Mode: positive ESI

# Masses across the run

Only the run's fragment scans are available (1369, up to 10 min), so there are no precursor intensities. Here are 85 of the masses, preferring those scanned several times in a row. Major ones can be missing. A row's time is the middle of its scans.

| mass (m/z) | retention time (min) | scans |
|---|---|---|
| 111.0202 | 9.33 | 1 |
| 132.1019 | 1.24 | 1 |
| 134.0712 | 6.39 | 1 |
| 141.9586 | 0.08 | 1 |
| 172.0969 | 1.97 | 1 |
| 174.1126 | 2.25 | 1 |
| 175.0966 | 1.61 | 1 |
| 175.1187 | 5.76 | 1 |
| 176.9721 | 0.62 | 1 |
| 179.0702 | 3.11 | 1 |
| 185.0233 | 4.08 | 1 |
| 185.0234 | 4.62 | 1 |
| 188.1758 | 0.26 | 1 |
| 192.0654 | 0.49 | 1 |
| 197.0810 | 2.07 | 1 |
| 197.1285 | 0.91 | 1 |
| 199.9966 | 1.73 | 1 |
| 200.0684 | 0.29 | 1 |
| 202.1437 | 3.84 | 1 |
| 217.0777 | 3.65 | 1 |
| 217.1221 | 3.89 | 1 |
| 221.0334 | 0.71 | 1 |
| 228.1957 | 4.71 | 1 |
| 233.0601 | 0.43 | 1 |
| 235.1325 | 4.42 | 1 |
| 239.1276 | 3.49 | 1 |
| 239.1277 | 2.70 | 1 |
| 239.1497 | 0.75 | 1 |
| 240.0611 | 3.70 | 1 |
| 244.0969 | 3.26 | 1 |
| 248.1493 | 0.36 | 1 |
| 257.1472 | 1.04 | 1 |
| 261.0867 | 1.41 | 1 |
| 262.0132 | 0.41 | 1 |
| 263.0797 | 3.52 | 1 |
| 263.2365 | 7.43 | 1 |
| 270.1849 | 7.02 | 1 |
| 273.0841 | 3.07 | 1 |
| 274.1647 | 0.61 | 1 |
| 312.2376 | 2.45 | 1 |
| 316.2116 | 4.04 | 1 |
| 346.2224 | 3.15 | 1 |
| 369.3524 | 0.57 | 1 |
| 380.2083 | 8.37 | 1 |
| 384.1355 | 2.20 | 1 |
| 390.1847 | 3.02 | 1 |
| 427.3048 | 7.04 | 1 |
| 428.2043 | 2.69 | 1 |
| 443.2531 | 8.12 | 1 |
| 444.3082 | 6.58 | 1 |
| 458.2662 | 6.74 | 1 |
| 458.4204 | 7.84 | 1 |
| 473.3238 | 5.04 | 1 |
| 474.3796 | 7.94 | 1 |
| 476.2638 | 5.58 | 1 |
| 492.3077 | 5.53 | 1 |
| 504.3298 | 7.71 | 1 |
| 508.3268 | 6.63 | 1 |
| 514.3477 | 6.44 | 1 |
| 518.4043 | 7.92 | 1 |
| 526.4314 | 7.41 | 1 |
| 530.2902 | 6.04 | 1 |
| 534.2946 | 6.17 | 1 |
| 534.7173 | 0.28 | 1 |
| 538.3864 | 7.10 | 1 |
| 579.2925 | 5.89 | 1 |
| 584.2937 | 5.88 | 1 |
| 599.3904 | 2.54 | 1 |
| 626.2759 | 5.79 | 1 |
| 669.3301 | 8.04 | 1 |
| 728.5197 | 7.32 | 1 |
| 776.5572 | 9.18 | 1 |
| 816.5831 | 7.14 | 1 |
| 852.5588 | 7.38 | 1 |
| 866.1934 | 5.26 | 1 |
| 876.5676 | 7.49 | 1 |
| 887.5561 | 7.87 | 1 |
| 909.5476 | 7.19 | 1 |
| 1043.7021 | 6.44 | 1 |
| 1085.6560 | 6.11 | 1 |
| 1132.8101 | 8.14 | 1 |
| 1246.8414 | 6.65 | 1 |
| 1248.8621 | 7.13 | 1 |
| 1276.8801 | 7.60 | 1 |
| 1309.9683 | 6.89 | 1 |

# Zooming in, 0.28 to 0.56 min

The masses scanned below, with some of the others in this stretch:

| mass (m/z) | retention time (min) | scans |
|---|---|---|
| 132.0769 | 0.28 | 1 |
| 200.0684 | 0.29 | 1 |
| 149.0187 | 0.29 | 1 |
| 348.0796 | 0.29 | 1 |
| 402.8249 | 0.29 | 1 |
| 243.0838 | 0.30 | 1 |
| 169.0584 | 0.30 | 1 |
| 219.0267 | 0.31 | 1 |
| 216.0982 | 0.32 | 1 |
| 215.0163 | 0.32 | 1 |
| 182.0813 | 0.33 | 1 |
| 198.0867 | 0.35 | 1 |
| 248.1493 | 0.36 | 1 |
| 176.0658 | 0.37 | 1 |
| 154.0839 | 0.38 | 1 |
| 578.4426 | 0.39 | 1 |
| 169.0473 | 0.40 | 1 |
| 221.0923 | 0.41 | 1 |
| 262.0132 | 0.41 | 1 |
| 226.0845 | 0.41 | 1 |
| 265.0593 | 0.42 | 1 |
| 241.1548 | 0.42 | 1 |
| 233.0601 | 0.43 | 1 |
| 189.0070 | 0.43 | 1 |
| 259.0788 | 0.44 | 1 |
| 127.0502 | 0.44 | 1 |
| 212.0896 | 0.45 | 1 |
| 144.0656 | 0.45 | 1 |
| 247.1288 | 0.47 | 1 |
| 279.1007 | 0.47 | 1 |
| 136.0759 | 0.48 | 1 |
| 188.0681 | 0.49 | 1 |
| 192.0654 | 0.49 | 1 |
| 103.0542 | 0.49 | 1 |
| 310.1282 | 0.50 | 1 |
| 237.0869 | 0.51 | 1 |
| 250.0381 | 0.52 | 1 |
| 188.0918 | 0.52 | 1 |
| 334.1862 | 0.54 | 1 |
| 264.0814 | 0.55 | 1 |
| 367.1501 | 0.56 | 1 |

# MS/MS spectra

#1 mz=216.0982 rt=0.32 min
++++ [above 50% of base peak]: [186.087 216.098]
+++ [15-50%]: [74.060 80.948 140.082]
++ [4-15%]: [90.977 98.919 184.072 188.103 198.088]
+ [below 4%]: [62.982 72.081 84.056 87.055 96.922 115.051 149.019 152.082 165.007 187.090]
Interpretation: Ion formula C8H14N3O4+; adduct and structure open.
Peak formulas, by exact mass: 216.098 = C8H14N3O4+ (precursor) | 198.088 = C8H12N3O3+ (H2O lost) | 188.103 = C7H14N3O3+ (CO lost) | 186.087 = C7H12N3O3+ (CH2O lost) | 184.072 = C7H10N3O3+ (CH4O lost) | 140.082 = C6H10N3O+ (C2H4O3 lost) | 87.055 = C3H7N2O+ | 84.056 = C3H6N3+ | 74.060 = C3H8NO+

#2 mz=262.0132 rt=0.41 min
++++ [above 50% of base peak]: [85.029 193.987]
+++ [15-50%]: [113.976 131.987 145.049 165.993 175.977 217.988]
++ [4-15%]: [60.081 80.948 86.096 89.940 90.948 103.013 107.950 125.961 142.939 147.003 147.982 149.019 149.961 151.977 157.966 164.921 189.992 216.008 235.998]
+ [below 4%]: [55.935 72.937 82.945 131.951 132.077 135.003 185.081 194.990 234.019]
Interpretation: Likely inorganic or metal-containing ion.

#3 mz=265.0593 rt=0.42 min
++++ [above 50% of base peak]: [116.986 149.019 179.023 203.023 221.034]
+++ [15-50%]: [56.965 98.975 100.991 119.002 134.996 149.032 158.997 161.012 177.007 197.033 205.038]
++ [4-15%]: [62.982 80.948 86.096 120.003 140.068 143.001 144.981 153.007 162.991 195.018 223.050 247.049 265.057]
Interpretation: Reads as calcium adduct ion (CaC8H17O7+).

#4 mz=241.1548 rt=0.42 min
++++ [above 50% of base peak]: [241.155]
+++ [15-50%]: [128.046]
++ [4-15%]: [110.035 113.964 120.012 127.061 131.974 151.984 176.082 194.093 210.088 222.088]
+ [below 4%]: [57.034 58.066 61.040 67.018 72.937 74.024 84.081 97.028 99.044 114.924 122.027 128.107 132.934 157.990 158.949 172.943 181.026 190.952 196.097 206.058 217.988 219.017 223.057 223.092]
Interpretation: Ion formula probably C12H21N2O3+. This scan alone may not settle the call.

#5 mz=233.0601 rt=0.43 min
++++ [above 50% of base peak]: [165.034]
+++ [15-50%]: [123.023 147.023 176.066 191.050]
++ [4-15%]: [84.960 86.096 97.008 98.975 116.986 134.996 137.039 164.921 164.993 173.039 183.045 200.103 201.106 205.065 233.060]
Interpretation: Precursor loses C2H2O to 191.050. Candidate ion formulas, none certain: C16H9O2+ 0.86. Under C16H9O2+: peaks explained: 205.065 C15H9O+, 183.045 C12H7O2+. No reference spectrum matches.

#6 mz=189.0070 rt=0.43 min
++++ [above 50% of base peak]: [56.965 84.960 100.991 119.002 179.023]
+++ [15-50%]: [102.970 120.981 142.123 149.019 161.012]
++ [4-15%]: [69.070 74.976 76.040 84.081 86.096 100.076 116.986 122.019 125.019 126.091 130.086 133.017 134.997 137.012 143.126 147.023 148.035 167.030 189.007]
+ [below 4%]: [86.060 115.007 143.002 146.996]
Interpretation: Reads as calcium adduct ion (CaC5H9O5+).

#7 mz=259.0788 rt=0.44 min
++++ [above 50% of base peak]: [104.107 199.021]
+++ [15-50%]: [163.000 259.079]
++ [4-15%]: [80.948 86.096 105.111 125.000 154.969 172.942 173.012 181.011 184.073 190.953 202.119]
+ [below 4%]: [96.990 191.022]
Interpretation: No confident formula. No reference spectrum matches.

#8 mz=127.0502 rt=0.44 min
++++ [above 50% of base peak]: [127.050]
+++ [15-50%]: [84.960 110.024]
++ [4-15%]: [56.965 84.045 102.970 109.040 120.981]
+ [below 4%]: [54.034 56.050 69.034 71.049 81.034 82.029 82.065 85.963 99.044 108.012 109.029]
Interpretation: Ion formula C5H7N2O2+; adduct and structure open.

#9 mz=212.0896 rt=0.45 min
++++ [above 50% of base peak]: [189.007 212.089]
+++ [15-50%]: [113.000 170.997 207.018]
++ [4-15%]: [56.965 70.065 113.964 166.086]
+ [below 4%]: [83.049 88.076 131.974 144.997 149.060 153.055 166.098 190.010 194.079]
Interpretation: Ion formula C8H15NNaO4+; adduct and structure open. Another ion of the same compound would help confirm this. Much of the strong signal is not assigned to this ion.

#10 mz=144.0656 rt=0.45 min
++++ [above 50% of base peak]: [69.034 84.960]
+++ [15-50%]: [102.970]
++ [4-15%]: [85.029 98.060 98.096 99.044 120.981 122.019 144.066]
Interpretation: Ion formula C6H10NO3+; adduct and structure open.
Peak formulas, by exact mass: 144.066 = C6H10NO3+ (precursor) | 99.044 = C5H7O2+ (CH3NO lost) | 98.060 = C5H8NO+ (CH2O2 lost) | 85.029 = C4H5O2+ (C2H5NO lost) | 69.034 = C4H5O+ (C2H5NO2 lost)

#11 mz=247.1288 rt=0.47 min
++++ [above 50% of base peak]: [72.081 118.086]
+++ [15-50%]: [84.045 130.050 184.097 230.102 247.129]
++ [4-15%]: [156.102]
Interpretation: [M+H]+ of C10H18N2O5, probably gamma-glutamylvaline, CC(C)C(NC(=O)CCC(N)C(=O)O)C(=O)O.
Peak formulas, by exact mass: 247.129 = C10H19N2O5+ (precursor) | 230.102 = C10H16NO5+ (NH3 lost) | 184.097 = C9H14NO3+ (CH5NO2 lost) | 156.102 = C8H14NO2+ (C2H5NO3 lost) | 130.050 = C5H8NO3+ | 118.086 = C5H12NO2+ | 84.045 = C4H6NO+ | 72.081 = C4H10N+ valine immonium
Possible structures for C10H18N2O5 [M+H]+ (probability): 0.71 gamma-glutamylvaline, CC(C)C(NC(=O)CCC(N)C(=O)O)C(=O)O | 0.04 2-amino-5-[[(1S)-1-carboxybutyl]amino]-5-oxopentanoic acid, CCCC(NC(=O)CCC(N)C(=O)O)C(=O)O | 0.25 none of these

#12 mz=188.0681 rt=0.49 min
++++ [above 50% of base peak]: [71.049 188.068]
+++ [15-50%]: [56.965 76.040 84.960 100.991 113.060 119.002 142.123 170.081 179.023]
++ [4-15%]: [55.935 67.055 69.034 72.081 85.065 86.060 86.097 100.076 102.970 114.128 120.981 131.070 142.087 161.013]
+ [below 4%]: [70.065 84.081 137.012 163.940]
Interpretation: Ion formula C9H11NNaO2+; adduct and structure open. Another ion of the same compound would help confirm this.

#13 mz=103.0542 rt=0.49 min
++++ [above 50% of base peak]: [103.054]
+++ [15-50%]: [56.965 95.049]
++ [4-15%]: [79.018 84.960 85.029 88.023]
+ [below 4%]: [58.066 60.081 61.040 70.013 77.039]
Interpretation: Ion formula probably C8H7+. May be an in-source fragment.

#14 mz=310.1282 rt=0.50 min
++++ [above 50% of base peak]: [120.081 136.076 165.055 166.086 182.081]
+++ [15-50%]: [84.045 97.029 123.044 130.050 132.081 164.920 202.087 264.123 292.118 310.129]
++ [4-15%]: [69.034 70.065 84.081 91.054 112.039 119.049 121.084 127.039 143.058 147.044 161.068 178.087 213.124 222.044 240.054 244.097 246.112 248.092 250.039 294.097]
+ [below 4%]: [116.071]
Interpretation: Ion formula C15H20NO6+; adduct and structure open.
Peak formulas, by exact mass: 310.129 = C15H20NO6+ (precursor) | 294.097 = C14H16NO6+ (CH4 lost) | 292.118 = C15H18NO5+ (H2O lost) | 264.123 = C14H18NO4+ (CH2O2 lost) | 248.092 = C13H14NO4+ (C2H6O2 lost) | 246.112 = C14H16NO3+ (CH2O2 + H2O lost) | 244.097 = C14H14NO3+ | 202.087 = C12H12NO2+ | 182.081 = C9H12NO3+ | 178.087 = C10H12NO2+ | 166.086 = C9H12NO2+ | 165.055 = C9H9O3+ | 147.044 = C9H7O2+ | 136.076 = C8H10NO+ | 132.081 = C9H10N+ | 130.050 = C5H8NO3+ | 127.039 = C6H7O3+ | 123.044 = C7H7O2+ | 120.081 = C8H10N+ | 119.049 = C8H7O+ | 112.039 = C5H6NO2+ | 97.029 = C5H5O2+ | 91.054 = C7H7+ | 84.081 = C5H10N+ | 84.045 = C4H6NO+ | 70.065 = C4H8N+ | 69.034 = C4H5O+

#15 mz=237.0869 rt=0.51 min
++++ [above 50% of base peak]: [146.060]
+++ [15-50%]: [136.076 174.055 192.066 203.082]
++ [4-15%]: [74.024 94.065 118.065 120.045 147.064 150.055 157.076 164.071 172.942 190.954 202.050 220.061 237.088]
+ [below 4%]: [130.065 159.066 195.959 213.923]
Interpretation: Ion C11H13N2O4+, likely [M+H]+ of C11H12N2O4; structure open.
Peak formulas, by exact mass: 237.088 = C11H13N2O4+ (precursor) | 220.061 = C11H10NO4+ (NH3 lost) | 202.050 = C11H8NO3+ (H2O + NH3 lost) | 192.066 = C10H10NO3+ (CH3NO lost) | 174.055 = C10H8NO2+ (CH5NO2 lost) | 164.071 = C9H10NO2+ (C2H3NO2 lost) | 157.076 = C10H9N2+ (CH4O4 lost) | 150.055 = C8H8NO2+ (C3H5NO2 lost) | 146.060 = C9H8NO+ (C2H5NO3 lost) | 136.076 = C8H10NO+ | 120.045 = C7H6NO+ | 118.065 = C8H8N+ | 94.065 = C6H8N+ | 74.024 = C2H4NO2+
Possible structures for C11H12N2O4 [M+H]+ (probability): 0.22 O=C(O)C1CC2(OO)c3ccccc3NC2N1 | 0.11 NC(CC12OOC1Nc1ccccc12)C(=O)O | 0.08 Formylkynurenine, NC(CC(=O)c1ccccc1NC=O)C(=O)O | 0.07 O=C(O)C1CC2c3ccccc3N(O)C2(O)N1 | 0.06 2-amino-3-[(3S)-3-hydroperoxyindol-3-yl]propanoic acid, NC(CC1(OO)C=Nc2ccccc21)C(=O)O | 0.46 none of these

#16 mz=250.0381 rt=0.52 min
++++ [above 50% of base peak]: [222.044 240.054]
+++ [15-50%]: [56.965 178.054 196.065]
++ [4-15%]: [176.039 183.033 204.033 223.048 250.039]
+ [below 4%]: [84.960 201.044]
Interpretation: Reads as calcium adduct ion (CaC10H12NO4+).

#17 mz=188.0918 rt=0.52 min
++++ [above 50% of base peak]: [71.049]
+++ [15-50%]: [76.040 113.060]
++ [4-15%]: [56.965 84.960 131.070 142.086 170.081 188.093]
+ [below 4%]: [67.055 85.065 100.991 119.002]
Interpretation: Ion formula C8H14NO4+; adduct and structure open.
Peak formulas, by exact mass: 188.093 = C8H14NO4+ (precursor) | 170.081 = C8H12NO3+ (H2O lost) | 142.086 = C7H12NO2+ (CH2O2 lost) | 131.070 = C6H11O3+ (C2H3NO lost) | 113.060 = C6H9O2+ (C2H5NO2 lost) | 76.040 = C2H6NO2+ | 71.049 = C4H7O+
Possible structures for C8H13NO4 [M+H]+ (probability): 0.08 CCCC(=O)CC(=O)NCC(=O)O (in silico) | 0.07 2-[[2-(oxolan-2-yl)acetyl]amino]acetic acid, O=C(O)CNC(=O)CC1CCCO1 | 0.85 none of these

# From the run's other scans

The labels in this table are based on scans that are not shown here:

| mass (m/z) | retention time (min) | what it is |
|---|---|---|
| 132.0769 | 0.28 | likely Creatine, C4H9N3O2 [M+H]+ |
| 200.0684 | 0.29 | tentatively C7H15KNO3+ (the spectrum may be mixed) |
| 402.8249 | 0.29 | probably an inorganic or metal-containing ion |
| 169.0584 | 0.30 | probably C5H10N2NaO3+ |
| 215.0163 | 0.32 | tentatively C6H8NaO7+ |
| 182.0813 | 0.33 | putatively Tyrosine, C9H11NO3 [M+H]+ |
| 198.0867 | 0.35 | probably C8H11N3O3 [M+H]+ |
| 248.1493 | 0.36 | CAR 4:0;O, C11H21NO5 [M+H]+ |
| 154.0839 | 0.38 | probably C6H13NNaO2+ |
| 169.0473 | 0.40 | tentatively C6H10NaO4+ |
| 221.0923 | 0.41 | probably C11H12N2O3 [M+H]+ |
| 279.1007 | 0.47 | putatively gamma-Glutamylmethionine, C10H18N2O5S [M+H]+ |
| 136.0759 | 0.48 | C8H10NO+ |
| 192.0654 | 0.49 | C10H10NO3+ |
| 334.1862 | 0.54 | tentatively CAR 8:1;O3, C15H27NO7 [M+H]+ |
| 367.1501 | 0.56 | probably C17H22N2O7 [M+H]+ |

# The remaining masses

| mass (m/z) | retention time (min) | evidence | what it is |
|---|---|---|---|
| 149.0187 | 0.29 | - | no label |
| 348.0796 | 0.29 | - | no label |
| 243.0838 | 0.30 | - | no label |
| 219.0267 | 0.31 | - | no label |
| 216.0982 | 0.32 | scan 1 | C8H14N3O4+ |
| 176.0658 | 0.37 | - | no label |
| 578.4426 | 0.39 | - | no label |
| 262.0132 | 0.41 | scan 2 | probably an inorganic or metal-containing ion |
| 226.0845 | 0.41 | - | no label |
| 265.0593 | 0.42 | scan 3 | probably a calcium adduct ion |
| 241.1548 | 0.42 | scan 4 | tentatively C12H21N2O3+ |
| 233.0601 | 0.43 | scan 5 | no label |
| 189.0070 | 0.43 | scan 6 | probably a calcium adduct ion |
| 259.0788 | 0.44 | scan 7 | no label |
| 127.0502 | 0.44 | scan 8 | probably C5H7N2O2+ |
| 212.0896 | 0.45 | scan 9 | probably C8H15NNaO4+ (the spectrum may be mixed) |
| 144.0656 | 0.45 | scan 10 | C6H10NO3+ |
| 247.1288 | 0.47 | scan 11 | likely gamma-glutamylvaline, C10H18N2O5 [M+H]+ |
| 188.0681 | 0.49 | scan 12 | probably C9H11NNaO2+ |
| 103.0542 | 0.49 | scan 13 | tentatively C8H7+ |
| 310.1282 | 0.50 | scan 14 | C15H20NO6+ |
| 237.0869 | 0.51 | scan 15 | probably C11H12N2O4 [M+H]+ |
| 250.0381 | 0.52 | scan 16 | probably a calcium adduct ion |
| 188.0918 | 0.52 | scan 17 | C8H14NO4+ |
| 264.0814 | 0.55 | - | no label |